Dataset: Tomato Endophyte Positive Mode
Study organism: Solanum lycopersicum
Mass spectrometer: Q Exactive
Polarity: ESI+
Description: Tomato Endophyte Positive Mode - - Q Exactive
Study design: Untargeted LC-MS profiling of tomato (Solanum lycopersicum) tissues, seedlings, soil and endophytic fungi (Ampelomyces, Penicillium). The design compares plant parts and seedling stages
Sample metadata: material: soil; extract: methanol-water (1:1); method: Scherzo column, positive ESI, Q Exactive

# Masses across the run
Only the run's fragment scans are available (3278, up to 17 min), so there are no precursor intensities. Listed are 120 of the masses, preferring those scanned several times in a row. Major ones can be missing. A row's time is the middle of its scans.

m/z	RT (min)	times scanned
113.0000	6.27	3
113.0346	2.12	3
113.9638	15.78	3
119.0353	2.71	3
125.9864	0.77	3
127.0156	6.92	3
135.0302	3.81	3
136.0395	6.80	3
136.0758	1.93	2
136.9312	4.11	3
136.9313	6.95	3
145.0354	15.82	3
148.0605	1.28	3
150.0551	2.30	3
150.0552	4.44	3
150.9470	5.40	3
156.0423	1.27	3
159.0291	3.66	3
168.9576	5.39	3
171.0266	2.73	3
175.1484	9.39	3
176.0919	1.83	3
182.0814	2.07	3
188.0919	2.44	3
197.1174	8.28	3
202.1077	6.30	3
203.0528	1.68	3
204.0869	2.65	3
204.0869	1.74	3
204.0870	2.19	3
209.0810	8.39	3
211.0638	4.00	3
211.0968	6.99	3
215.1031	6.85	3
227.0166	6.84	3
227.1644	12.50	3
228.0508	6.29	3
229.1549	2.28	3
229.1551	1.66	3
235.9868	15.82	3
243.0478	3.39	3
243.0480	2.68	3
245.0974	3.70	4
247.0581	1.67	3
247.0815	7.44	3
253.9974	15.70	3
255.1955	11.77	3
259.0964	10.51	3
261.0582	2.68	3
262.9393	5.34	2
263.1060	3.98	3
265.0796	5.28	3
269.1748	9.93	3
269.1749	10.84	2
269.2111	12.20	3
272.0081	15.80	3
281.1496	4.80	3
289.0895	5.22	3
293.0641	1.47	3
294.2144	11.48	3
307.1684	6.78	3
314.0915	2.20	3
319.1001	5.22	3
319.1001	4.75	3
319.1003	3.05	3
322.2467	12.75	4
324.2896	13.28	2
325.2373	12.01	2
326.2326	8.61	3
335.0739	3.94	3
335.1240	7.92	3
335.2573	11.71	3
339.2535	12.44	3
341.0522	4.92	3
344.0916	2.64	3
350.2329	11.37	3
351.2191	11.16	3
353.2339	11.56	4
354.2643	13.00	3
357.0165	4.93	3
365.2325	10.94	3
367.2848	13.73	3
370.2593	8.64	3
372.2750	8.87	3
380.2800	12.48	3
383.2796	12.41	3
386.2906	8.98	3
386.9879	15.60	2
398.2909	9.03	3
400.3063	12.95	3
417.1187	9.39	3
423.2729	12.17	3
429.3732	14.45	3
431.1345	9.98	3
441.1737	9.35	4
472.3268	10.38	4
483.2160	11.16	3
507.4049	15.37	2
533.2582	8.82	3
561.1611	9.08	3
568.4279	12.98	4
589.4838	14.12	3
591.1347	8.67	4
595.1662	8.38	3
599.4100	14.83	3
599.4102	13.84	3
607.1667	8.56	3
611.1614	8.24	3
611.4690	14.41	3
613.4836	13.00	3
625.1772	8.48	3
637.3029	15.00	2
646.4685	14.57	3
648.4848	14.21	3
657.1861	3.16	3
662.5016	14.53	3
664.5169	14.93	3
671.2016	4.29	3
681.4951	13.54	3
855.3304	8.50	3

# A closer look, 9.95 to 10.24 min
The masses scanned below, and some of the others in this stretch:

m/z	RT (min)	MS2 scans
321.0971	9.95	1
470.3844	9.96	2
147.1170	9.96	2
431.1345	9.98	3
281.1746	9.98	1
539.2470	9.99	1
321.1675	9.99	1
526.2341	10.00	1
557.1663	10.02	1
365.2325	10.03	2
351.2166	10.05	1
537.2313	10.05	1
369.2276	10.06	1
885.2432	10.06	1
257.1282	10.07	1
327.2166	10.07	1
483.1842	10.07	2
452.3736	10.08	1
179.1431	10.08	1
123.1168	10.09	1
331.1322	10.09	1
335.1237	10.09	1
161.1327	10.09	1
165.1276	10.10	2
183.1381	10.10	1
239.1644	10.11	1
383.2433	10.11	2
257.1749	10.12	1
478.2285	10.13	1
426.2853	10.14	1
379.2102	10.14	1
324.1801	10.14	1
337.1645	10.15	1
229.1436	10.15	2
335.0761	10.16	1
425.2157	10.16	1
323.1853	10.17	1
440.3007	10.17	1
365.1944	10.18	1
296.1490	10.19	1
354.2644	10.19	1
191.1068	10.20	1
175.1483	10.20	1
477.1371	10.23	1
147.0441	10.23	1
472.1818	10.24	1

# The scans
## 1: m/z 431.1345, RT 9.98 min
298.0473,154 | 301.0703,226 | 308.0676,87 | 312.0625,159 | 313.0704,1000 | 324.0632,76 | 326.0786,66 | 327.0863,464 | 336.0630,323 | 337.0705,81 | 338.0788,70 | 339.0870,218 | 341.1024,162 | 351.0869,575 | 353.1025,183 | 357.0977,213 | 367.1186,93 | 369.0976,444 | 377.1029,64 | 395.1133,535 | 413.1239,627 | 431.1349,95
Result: Ion C22H23O9+, likely [M+H]+ of C22H22O9; structure open. (p = 1.00).
Peaks:
- 431.1349 C22H23O9+ (precursor)
- 413.1239 C22H21O8+ (H2O lost)
- 395.1133 C22H19O7+ (2 H2O lost)
- 377.1029 C22H17O6+ (3 H2O lost)
- 369.0976 C20H17O7+ (C2H6O2 lost)
- 367.1186 C21H19O6+ (CH2O2 + H2O lost)
- 357.0977 C19H17O7+ (C3H6O2 lost)
- 353.1025 C20H17O6+ (C2H6O3 lost)
- 351.0869 C20H15O6+
- 341.1024 C19H17O6+ (C3H6O3 lost)
- 339.0870 C19H15O6+ (C3H8O3 lost)
- 337.0705 C19H13O6+
- 336.0630 C19H12O6+•
- 327.0863 C18H15O6+
- 313.0704 C17H13O6+
- 312.0625 C17H12O6+•
- 301.0703 C16H13O6+
- 298.0473 C16H10O6+•
Structure candidates for C22H22O9 [M+H]+, most likely first:
- Alternanthin, COc1cc(-c2cc(=O)c3c(O)c(C4CC(O)C(O)C(C)O4)c(O)cc3o2)ccc1O 0.16
- Torosaflavone B, COc1ccc(-c2cc(=O)c3c(O)c(C4CC(O)C(O)C(C)O4)c(O)cc3o2)cc1O 0.06
- none of these 0.78

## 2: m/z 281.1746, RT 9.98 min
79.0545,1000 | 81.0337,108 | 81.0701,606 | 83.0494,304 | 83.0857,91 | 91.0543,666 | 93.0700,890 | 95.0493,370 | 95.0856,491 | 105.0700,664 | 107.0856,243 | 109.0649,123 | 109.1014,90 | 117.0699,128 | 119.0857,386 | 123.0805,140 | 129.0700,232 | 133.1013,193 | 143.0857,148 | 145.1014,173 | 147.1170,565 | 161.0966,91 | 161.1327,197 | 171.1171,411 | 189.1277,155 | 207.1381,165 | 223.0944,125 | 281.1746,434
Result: The ion is C16H25O4+. (p = 1.00).
Peaks:
- 281.1746 C16H25O4+ (precursor)
- 207.1381 C13H19O2+ (C3H6O2 lost)
- 189.1277 C13H17O+ (C3H8O3 lost)
- 171.1171 C13H15+
- 161.1327 C12H17+
- 161.0966 C11H13O+
- 147.1170 C11H15+
- 145.1014 C11H13+
- 143.0857 C11H11+
- 133.1013 C10H13+
- 129.0700 C10H9+
- 123.0805 C8H11O+
- 119.0857 C9H11+
- 117.0699 C9H9+
- 109.1014 C8H13+
- 109.0649 C7H9O+
- 107.0856 C8H11+
- 105.0700 C8H9+
- 95.0856 C7H11+
- 95.0493 C6H7O+
- 93.0700 C7H9+
- 91.0543 C7H7+
- 83.0857 C6H11+
- 83.0494 C5H7O+
- 81.0701 C6H9+
- 81.0337 C5H5O+
- 79.0545 C6H7+

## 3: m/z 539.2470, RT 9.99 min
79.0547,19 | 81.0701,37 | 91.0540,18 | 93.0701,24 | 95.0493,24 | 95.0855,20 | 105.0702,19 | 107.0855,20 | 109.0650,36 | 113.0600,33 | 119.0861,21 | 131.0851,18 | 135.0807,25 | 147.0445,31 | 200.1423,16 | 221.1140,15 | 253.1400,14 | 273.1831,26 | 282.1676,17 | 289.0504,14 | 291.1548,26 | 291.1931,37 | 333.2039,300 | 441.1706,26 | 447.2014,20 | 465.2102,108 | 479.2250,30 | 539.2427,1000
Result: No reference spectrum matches. Tentative formulas, best first: C25H40NaO11+, score 0.24. Neutral losses: C2H4O2 to 479.2250. Fragments with one fitting formula: 135.0807 C9H11O+, 131.0851 C10H11+, 119.0861 C9H11+, 113.0600 C6H9O2+, 109.0650 C7H9O+, 107.0855 C8H11+, 105.0702 C8H9+, 95.0855 C7H11+, 95.0493 C6H7O+, 93.0701 C7H9+, 91.0540 C7H7+, 81.0701 C6H9+, 79.0547 C6H7+.

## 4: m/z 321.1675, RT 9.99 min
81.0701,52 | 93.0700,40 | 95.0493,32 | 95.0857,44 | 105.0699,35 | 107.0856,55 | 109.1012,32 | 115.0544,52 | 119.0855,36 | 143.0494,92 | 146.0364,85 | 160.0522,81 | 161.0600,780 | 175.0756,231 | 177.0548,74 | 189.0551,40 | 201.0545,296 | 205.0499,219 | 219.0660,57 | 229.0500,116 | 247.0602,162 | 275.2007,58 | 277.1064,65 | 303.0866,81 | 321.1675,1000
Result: Ion C16H26NaO5+, likely [M+Na]+ of C16H26O5; structure open. This scan alone may not settle the call. (p = 0.85).
Peaks:
- 321.1675 C16H26NaO5+ (precursor)
- 175.0756 C11H11O2+
- 161.0600 C10H9O2+
- 160.0522 C10H8O2+•
- 146.0364 C9H6O2+•
- 143.0494 C10H7O+
- 119.0855 C9H11+
- 115.0544 C9H7+
- 109.1012 C8H13+
- 107.0856 C8H11+
- 105.0699 C8H9+
- 95.0857 C7H11+
- 95.0493 C6H7O+
- 93.0700 C7H9+
- 81.0701 C6H9+
Structure candidates for C16H26O5 [M+Na]+, most likely first:
- CC1CCC2C(C)C(O)OC3OC4(C)CCC1C32COO4 0.08
- Artemether, COC1OC2OC3(C)CCC4C(C)CCC(C1C)C24OO3 0.05
- none of these 0.87

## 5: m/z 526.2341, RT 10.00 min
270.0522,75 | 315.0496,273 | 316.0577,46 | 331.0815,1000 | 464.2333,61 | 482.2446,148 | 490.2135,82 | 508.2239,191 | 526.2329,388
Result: Best ion formula, uncertain: C24H38NaO11+. What was isolated is the M+1 isotope of that ion.

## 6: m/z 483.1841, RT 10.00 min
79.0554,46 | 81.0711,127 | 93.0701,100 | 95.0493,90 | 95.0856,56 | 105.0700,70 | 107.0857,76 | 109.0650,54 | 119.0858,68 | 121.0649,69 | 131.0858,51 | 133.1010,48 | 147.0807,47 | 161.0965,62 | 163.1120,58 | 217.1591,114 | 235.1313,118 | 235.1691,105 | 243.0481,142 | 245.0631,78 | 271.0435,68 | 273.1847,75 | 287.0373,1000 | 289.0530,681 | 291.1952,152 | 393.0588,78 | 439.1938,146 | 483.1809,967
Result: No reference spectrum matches. Tentative formulas, best first: C21H32NaO11+, score 0.42; C27H31O6S+, score 0.13. Neutral losses: CO2 to 439.1938. Fragments with one fitting formula: 163.1120 C11H15O+, 131.0858 C10H11+, 121.0649 C8H9O+, 119.0858 C9H11+, 109.0650 C7H9O+, 107.0857 C8H11+, 105.0700 C8H9+, 95.0856 C7H11+, 95.0493 C6H7O+, 93.0701 C7H9+.

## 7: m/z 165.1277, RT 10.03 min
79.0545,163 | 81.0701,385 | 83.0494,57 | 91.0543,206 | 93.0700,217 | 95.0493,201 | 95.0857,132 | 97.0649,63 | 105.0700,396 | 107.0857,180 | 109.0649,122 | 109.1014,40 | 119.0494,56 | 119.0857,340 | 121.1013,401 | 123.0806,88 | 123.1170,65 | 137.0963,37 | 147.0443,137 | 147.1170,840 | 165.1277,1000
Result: The ion is C11H17O+. (p = 1.00).
Peaks:
- 165.1277 C11H17O+ (precursor)
- 147.1170 C11H15+ (H2O lost)
- 137.0963 C9H13O+ (C2H4 lost)
- 123.1170 C9H15+ (C2H2O lost)
- 123.0806 C8H11O+ (C3H6 lost)
- 121.1013 C9H13+ (C2H4O lost)
- 119.0857 C9H11+ (C2H6O lost)
- 109.1014 C8H13+ (C3H4O lost)
- 109.0649 C7H9O+ (C4H8 lost)
- 107.0857 C8H11+ (C3H6O lost)
- 105.0700 C8H9+ (C3H8O lost)
- 97.0649 C6H9O+ (C5H8 lost)
- 95.0857 C7H11+ (C4H6O lost)
- 95.0493 C6H7O+ (C5H10 lost)
- 93.0700 C7H9+ (C4H8O lost)
- 91.0543 C7H7+ (C4H10O lost)
- 83.0494 C5H7O+ (C6H10 lost)
- 81.0701 C6H9+ (C5H8O lost)
- 79.0545 C6H7+ (C5H10O lost)

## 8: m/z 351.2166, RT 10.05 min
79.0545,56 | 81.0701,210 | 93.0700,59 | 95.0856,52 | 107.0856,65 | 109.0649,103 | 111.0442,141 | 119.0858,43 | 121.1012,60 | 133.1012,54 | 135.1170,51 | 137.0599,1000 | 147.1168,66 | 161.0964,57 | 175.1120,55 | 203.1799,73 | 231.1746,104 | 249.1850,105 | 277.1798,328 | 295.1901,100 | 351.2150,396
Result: The ion is C20H31O5+. (p = 0.99).
Peaks:
- 351.2150 C20H31O5+ (precursor)
- 295.1901 C17H27O4+ (C3H4O lost)
- 277.1798 C17H25O3+ (C3H6O2 lost)
- 249.1850 C16H25O2+
- 231.1746 C16H23O+
- 203.1799 C15H23+
- 175.1120 C12H15O+
- 161.0964 C11H13O+
- 147.1168 C11H15+
- 137.0599 C8H9O2+
- 135.1170 C10H15+
- 133.1012 C10H13+
- 121.1012 C9H13+
- 119.0858 C9H11+
- 111.0442 C6H7O2+
- 109.0649 C7H9O+
- 107.0856 C8H11+
- 95.0856 C7H11+
- 93.0700 C7H9+
- 81.0701 C6H9+
- 79.0545 C6H7+

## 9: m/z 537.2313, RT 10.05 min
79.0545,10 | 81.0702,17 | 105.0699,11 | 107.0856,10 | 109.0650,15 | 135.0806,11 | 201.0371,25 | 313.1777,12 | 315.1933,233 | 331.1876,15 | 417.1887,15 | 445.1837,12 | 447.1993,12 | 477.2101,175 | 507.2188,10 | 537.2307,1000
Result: Ion C25H38NaO11+, likely [M+Na]+ of C25H38O11; structure open. (p = 0.89).
Peaks:
- 537.2307 C25H38NaO11+ (precursor)
- 507.2188 C24H36NaO10+ (CH2O lost)
- 477.2101 C23H34NaO9+ (C2H4O2 lost)
- 447.1993 C22H32NaO8+ (C3H6O3 lost)
- 445.1837 C22H30NaO8+ (C3H8O3 lost)
- 417.1887 C21H30NaO7+
- 331.1876 C18H28NaO4+
- 315.1933 C18H28NaO3+
- 313.1777 C18H26NaO3+
- 201.0371 C6H10NaO6+
- 135.0806 C9H11O+
- 109.0650 C7H9O+
- 107.0856 C8H11+
- 105.0699 C8H9+
- 81.0702 C6H9+
- 79.0545 C6H7+

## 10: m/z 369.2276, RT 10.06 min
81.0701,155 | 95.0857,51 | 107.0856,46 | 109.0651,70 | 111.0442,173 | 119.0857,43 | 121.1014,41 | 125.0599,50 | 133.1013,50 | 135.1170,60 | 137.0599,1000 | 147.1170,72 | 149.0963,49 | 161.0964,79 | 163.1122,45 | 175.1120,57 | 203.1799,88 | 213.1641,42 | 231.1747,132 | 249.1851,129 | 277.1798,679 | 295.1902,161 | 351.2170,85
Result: The ion is C20H33O6+. (p = 0.92).
Peaks:
- 351.2170 C20H31O5+ (H2O lost)
- 295.1902 C17H27O4+ (C3H6O2 lost)
- 277.1798 C17H25O3+ (C3H8O3 lost)
- 249.1851 C16H25O2+
- 231.1747 C16H23O+
- 203.1799 C15H23+
- 175.1120 C12H15O+
- 163.1122 C11H15O+
- 161.0964 C11H13O+
- 149.0963 C10H13O+
- 147.1170 C11H15+
- 137.0599 C8H9O2+
- 135.1170 C10H15+
- 133.1013 C10H13+
- 125.0599 C7H9O2+
- 121.1014 C9H13+
- 119.0857 C9H11+
- 111.0442 C6H7O2+
- 109.0651 C7H9O+
- 107.0856 C8H11+
- 95.0857 C7H11+
- 81.0701 C6H9+

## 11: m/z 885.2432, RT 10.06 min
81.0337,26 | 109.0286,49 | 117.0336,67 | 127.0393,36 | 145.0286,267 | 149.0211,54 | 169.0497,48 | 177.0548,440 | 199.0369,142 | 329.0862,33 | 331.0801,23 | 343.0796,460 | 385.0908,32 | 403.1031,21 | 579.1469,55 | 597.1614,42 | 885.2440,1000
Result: Tentatively COc1cc(C=CC(=O)OCC2OC(COC(C)=O)(OC3OC(COC(C)=O)C(O)C(OC(C)=O)C3OC(C)=O)C(OC(=O)C=Cc3ccc(O)c(OC)c3)C2O)ccc1O or a related isomer (C40H46O21, [M+Na]+). (p = 0.53). Class: Carboxylic acids and derivatives.
Peaks:
- 885.2440 C40H46NaO21+ (precursor)
- 579.1469 C28H28NaO12+
- 403.1031 C20H19O9+
- 343.0796 C16H16NaO7+
- 331.0801 C15H16NaO7+
- 199.0369 C10H8NaO3+
- 177.0548 C10H9O3+
- 169.0497 C8H9O4+
- 149.0211 C6H6NaO3+
- 145.0286 C9H5O2+
- 127.0393 C6H7O3+
- 117.0336 C8H5O+
- 109.0286 C6H5O2+
- 81.0337 C5H5O+

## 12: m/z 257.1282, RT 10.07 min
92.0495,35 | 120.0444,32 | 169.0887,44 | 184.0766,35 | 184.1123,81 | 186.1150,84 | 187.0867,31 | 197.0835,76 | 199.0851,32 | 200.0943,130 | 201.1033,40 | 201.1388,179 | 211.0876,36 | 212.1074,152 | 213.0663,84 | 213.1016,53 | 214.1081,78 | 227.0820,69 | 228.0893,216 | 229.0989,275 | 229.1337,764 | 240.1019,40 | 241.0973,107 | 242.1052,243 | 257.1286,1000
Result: The ion is C15H17N2O2+. (p = 1.00).
Peaks:
- 257.1286 C15H17N2O2+ (precursor)
- 242.1052 C14H14N2O2+•
- 241.0973 C14H13N2O2+ (CH4 lost)
- 240.1019 C15H14NO2+ (NH3 lost)
- 229.1337 C14H17N2O+ (CO lost)
- 228.0893 C13H12N2O2+•
- 227.0820 C13H11N2O2+ (C2H6 lost)
- 213.1016 C13H13N2O+ (C2H4O lost)
- 213.0663 C12H9N2O2+ (C3H8 lost)
- 212.1074 C14H14NO+ (CH3NO lost)
- 211.0876 C13H11N2O+ (C2H6O lost)
- 201.1388 C13H17N2+ (C2O2 lost)
- 201.1033 C12H13N2O+ (C3H4O lost)
- 200.0943 C12H12N2O+•
- 187.0867 C11H11N2O+ (C4H6O lost)
- 186.1150 C12H14N2+•
- 184.1123 C13H14N+ (C2H3NO2 lost)
- 184.0766 C12H10NO+ (C3H7NO lost)
- 120.0444 C7H6NO+
- 92.0495 C6H6N+

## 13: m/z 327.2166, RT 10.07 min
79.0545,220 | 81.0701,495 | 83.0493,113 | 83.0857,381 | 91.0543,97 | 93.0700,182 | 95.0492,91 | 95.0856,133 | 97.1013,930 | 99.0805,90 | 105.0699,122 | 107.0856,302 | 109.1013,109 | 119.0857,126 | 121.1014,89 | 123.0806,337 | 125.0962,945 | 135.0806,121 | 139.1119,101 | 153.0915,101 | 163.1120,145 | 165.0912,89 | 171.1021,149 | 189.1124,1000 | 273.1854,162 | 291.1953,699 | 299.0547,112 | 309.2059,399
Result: Ion C18H31O5+, likely [M+H]+ of C18H30O5; structure open. (p = 0.76).
Peaks:
- 309.2059 C18H29O4+ (H2O lost)
- 291.1953 C18H27O3+ (2 H2O lost)
- 273.1854 C18H25O2+ (3 H2O lost)
- 189.1124 C9H17O4+
- 171.1021 C9H15O3+
- 165.0912 C10H13O2+
- 163.1120 C11H15O+
- 153.0915 C9H13O2+
- 139.1119 C9H15O+
- 135.0806 C9H11O+
- 125.0962 C8H13O+
- 123.0806 C8H11O+
- 121.1014 C9H13+
- 119.0857 C9H11+
- 109.1013 C8H13+
- 107.0856 C8H11+
- 105.0699 C8H9+
- 99.0805 C6H11O+
- 97.1013 C7H13+
- 95.0856 C7H11+
- 95.0492 C6H7O+
- 93.0700 C7H9+
- 91.0543 C7H7+
- 83.0857 C6H11+
- 83.0493 C5H7O+
- 81.0701 C6H9+
- 79.0545 C6H7+

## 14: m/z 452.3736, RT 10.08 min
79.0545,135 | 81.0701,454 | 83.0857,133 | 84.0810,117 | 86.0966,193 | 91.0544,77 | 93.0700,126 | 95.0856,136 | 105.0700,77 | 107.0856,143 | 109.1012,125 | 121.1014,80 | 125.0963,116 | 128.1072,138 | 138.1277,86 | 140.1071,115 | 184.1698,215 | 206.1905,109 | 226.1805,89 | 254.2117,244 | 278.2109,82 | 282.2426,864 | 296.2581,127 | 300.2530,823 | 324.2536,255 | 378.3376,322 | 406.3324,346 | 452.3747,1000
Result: Best ion formula, uncertain: C27H50NO4+. (p = 0.78).
Peaks:
- 452.3747 C27H50NO4+ (precursor)
- 406.3324 C25H44NO3+ (C2H6O lost)
- 378.3376 C24H44NO2+ (C3H6O2 lost)
- 324.2536 C19H34NO3+
- 300.2530 C17H34NO3+
- 296.2581 C18H34NO2+
- 282.2426 C17H32NO2+
- 278.2109 C17H28NO2+
- 254.2117 C15H28NO2+
- 226.1805 C13H24NO2+
- 206.1905 C14H24N+
- 184.1698 C11H22NO+
- 140.1071 C8H14NO+
- 138.1277 C9H16N+
- 128.1072 C7H14NO+
- 125.0963 C8H13O+
- 121.1014 C9H13+
- 109.1012 C8H13+
- 107.0856 C8H11+
- 105.0700 C8H9+
- 95.0856 C7H11+
- 93.0700 C7H9+
- 91.0544 C7H7+
- 86.0966 C5H12N+
- 84.0810 C5H10N+
- 83.0857 C6H11+
- 81.0701 C6H9+
- 79.0545 C6H7+

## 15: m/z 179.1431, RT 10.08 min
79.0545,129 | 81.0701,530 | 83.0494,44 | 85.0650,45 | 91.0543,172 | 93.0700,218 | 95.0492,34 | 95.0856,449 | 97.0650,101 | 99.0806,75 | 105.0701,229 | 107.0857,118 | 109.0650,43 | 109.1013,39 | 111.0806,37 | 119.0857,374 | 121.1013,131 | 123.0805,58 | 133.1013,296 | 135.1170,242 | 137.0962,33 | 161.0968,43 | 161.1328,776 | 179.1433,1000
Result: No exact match. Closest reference: 10-Hydroxydecanoic acid, O=C(O)CCCCCCCCCO ([M+H-2H2O]+ 153.1274), shifted by +26.0157 (+C2H2). Ion formula C12H19O+. Suggests C2H2 more (two carbons and a double bond). Treat the relationship as a lead only.
Peaks:
- 179.1433 C12H19O+ (precursor)
- 161.1328 C12H17+ (H2O lost)
- 137.0962 C9H13O+ (C3H6 lost)
- 135.1170 C10H15+ (C2H4O lost)
- 133.1013 C10H13+ (C2H6O lost)
- 123.0805 C8H11O+ (C4H8 lost)
- 121.1013 C9H13+ (C3H6O lost)
- 119.0857 C9H11+ (C3H8O lost)
- 111.0806 C7H11O+ (C5H8 lost)
- 109.1013 C8H13+ (C4H6O lost)
- 109.0650 C7H9O+ (C5H10 lost)
- 107.0857 C8H11+ (C4H8O lost)
- 105.0701 C8H9+ (C4H10O lost)
- 97.0650 C6H9O+ (C6H10 lost)
- 95.0856 C7H11+ (C5H8O lost)
- 95.0492 C6H7O+ (C6H12 lost)
- 93.0700 C7H9+ (C5H10O lost)
- 91.0543 C7H7+ (C5H12O lost)
- 85.0650 C5H9O+ (C7H10 lost)
- 83.0494 C5H7O+ (C7H12 lost)
- 81.0701 C6H9+ (C6H10O lost)
- 79.0545 C6H7+

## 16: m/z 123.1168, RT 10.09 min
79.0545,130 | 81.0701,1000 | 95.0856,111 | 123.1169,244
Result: The ion is C9H15+. (p = 1.00).
Peaks:
- 123.1169 C9H15+ (precursor)
- 95.0856 C7H11+ (C2H4 lost)
- 81.0701 C6H9+ (C3H6 lost)
- 79.0545 C6H7+ (C3H8 lost)

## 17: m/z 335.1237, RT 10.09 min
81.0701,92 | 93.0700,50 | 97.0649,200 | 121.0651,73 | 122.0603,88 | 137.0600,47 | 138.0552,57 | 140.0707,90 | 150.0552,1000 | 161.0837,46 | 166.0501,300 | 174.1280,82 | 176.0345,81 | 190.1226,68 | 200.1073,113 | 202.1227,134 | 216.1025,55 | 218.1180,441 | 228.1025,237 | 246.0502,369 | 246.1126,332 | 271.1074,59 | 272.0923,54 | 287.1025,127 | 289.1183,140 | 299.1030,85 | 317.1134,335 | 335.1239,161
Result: The ion is C16H19N2O6+. (p = 0.93).
Peaks:
- 335.1239 C16H19N2O6+ (precursor)
- 317.1134 C16H17N2O5+ (H2O lost)
- 299.1030 C16H15N2O4+ (2 H2O lost)
- 289.1183 C15H17N2O4+ (CH2O2 lost)
- 287.1025 C15H15N2O4+ (CH4O2 lost)
- 272.0923 C15H14NO4+ (CH5NO2 lost)
- 271.1074 C15H15N2O3+ (CH2O2 + H2O lost)
- 246.1126 C14H16NO3+ (C2H3NO3 lost)
- 228.1025 C14H14NO2+
- 218.1180 C13H16NO2+
- 216.1025 C13H14NO2+
- 202.1227 C13H16NO+
- 200.1073 C13H14NO+
- 190.1226 C12H16NO+
- 176.0345 C9H6NO3+
- 174.1280 C12H16N+
- 166.0501 C8H8NO3+
- 150.0552 C8H8NO2+
- 140.0707 C7H10NO2+
- 138.0552 C7H8NO2+
- 137.0600 C8H9O2+
- 122.0603 C7H8NO+
- 121.0651 C8H9O+
- 97.0649 C6H9O+
- 93.0700 C7H9+
- 81.0701 C6H9+

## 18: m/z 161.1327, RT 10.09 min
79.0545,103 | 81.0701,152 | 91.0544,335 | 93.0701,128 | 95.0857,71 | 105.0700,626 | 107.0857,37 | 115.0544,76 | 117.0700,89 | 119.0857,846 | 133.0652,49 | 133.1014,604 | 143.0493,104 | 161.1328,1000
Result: The ion is C12H17+. (p = 0.99).
Peaks:
- 161.1328 C12H17+ (precursor)
- 133.1014 C10H13+ (C2H4 lost)
- 119.0857 C9H11+ (C3H6 lost)
- 117.0700 C9H9+ (C3H8 lost)
- 107.0857 C8H11+ (C4H6 lost)
- 105.0700 C8H9+ (C4H8 lost)
- 95.0857 C7H11+ (C5H6 lost)
- 93.0701 C7H9+ (C5H8 lost)
- 91.0544 C7H7+ (C5H10 lost)
- 81.0701 C6H9+ (C6H8 lost)
- 79.0545 C6H7+ (C6H10 lost)

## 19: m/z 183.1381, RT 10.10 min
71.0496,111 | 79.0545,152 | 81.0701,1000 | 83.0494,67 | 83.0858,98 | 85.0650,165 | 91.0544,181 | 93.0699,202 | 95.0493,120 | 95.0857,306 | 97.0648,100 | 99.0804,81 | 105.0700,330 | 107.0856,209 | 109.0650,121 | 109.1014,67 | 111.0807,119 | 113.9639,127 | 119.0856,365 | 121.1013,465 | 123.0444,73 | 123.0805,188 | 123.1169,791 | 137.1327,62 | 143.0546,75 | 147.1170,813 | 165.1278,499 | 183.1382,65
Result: The ion is C11H19O2+. (p = 1.00).
Peaks:
- 183.1382 C11H19O2+ (precursor)
- 165.1278 C11H17O+ (H2O lost)
- 147.1170 C11H15+ (2 H2O lost)
- 137.1327 C10H17+ (CH2O2 lost)
- 123.1169 C9H15+ (C2H4O2 lost)
- 123.0805 C8H11O+ (C3H8O lost)
- 121.1013 C9H13+ (C2H6O2 lost)
- 119.0856 C9H11+
- 111.0807 C7H11O+ (C4H8O lost)
- 109.1014 C8H13+ (C3H6O2 lost)
- 109.0650 C7H9O+ (C4H10O lost)
- 107.0856 C8H11+ (C3H8O2 lost)
- 105.0700 C8H9+
- 99.0804 C6H11O+ (C5H8O lost)
- 97.0648 C6H9O+ (C5H10O lost)
- 95.0857 C7H11+ (C4H8O2 lost)
- 95.0493 C6H7O+ (C5H12O lost)
- 93.0699 C7H9+ (C4H10O2 lost)
- 91.0544 C7H7+
- 85.0650 C5H9O+ (C6H10O lost)
- 83.0858 C6H11+
- 83.0494 C5H7O+
- 81.0701 C6H9+
- 79.0545 C6H7+
- 71.0496 C4H7O+

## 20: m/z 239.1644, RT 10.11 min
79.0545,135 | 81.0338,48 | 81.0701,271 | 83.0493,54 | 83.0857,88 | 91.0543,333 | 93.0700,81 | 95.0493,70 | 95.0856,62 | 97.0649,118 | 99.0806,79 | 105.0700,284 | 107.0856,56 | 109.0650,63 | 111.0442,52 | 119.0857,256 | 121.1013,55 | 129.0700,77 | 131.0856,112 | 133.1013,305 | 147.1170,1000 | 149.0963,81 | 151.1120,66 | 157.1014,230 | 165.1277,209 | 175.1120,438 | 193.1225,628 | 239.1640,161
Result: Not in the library, but it fragments like Methyl jasmonate (CCC=CCC1C(=O)CCC1CC(=O)OC) offset by +14.0157 = +CH2. Ion C14H23O3+, neutral C14H22O3. The link is tentative.
Peaks:
- 239.1640 C14H23O3+ (precursor)
- 193.1225 C12H17O2+ (C2H6O lost)
- 175.1120 C12H15O+
- 165.1277 C11H17O+ (C3H6O2 lost)
- 151.1120 C10H15O+ (C4H8O2 lost)
- 149.0963 C10H13O+ (C4H10O2 lost)
- 147.1170 C11H15+ (C3H8O3 lost)
- 133.1013 C10H13+
- 131.0856 C10H11+
- 121.1013 C9H13+
- 119.0857 C9H11+
- 109.0650 C7H9O+
- 107.0856 C8H11+
- 105.0700 C8H9+
- 99.0806 C6H11O+
- 97.0649 C6H9O+
- 95.0856 C7H11+
- 95.0493 C6H7O+
- 93.0700 C7H9+
- 91.0543 C7H7+
- 83.0857 C6H11+
- 83.0493 C5H7O+
- 81.0701 C6H9+
- 79.0545 C6H7+

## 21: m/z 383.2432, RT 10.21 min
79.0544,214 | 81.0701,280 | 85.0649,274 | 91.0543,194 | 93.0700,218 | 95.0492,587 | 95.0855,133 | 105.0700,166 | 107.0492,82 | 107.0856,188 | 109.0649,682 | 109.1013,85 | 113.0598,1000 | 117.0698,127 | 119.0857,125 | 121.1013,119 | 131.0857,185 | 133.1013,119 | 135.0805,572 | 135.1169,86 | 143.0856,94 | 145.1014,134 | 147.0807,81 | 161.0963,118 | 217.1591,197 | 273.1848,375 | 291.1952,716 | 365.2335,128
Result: The ion is C21H35O6+. (p = 0.99).
Peaks:
- 365.2335 C21H33O5+ (H2O lost)
- 291.1952 C18H27O3+ (C3H8O3 lost)
- 273.1848 C18H25O2+
- 217.1591 C15H21O+
- 161.0963 C11H13O+
- 147.0807 C10H11O+
- 145.1014 C11H13+
- 143.0856 C11H11+
- 135.1169 C10H15+
- 135.0805 C9H11O+
- 133.1013 C10H13+
- 131.0857 C10H11+
- 121.1013 C9H13+
- 119.0857 C9H11+
- 117.0698 C9H9+
- 113.0598 C6H9O2+
- 109.1013 C8H13+
- 109.0649 C7H9O+
- 107.0856 C8H11+
- 107.0492 C7H7O+
- 105.0700 C8H9+
- 95.0855 C7H11+
- 95.0492 C6H7O+
- 93.0700 C7H9+
- 91.0543 C7H7+
- 85.0649 C5H9O+
- 81.0701 C6H9+
- 79.0544 C6H7+

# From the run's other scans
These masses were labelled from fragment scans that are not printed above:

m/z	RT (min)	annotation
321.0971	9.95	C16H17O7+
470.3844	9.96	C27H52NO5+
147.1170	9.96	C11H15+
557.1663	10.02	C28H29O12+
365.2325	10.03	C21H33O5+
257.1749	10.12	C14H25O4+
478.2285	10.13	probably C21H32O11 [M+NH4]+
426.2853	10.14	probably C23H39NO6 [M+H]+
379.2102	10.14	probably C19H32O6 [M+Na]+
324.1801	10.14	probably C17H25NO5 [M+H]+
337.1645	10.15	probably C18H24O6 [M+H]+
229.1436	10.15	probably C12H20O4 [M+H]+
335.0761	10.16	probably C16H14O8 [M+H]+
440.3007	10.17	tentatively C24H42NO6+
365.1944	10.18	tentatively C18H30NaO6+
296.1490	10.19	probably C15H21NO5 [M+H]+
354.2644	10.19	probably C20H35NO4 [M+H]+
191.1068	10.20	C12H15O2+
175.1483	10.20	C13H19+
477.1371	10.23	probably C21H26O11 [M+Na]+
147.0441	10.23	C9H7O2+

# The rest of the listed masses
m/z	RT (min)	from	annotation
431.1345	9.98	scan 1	probably C22H22O9 [M+H]+
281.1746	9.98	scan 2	C16H25O4+
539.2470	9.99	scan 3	unknown
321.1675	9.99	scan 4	probably C16H26O5 [M+Na]+
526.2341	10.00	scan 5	perhaps an isotope peak of C24H38NaO11+
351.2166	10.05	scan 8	C20H31O5+
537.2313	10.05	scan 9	probably C25H38O11 [M+Na]+
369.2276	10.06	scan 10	C20H33O6+
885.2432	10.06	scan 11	tentatively COc1cc(C=CC(=O)OCC2OC(COC(C)=O)(OC3OC(COC(C)=O)C(O)C(OC(C)=O)C3OC(C)=O)C(OC(=O)C=Cc3ccc(O)c(OC)c3)C2O)ccc1O or an isomer, C40H46O21 [M+Na]+
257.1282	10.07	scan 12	C15H17N2O2+
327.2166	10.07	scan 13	probably C18H30O5 [M+H]+
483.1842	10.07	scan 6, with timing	probably [M+Na]+ of the molecule that gives 478.2285 (C21H32O11)
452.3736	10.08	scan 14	tentatively C27H50NO4+
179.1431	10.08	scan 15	C12H19O+
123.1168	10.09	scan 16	C9H15+
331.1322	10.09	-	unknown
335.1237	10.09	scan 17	C16H19N2O6+
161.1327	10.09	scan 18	C12H17+
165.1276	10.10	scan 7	C11H17O+
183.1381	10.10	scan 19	C11H19O2+
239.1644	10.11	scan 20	C14H23O3+
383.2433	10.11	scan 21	C21H35O6+
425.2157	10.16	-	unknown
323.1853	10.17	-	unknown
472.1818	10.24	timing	probably [M+NH4]+ of the molecule that gives 477.1371 (C21H26O11)

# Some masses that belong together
- At 10.13 min, 2 masses probably come from one molecule, C21H32O11: 478.2285 [M+NH4]+ and 483.1842 [M+Na]+.
- At 10.23 min, 2 masses probably come from one molecule, C21H26O11: 477.1371 [M+Na]+ and 472.1818 [M+NH4]+.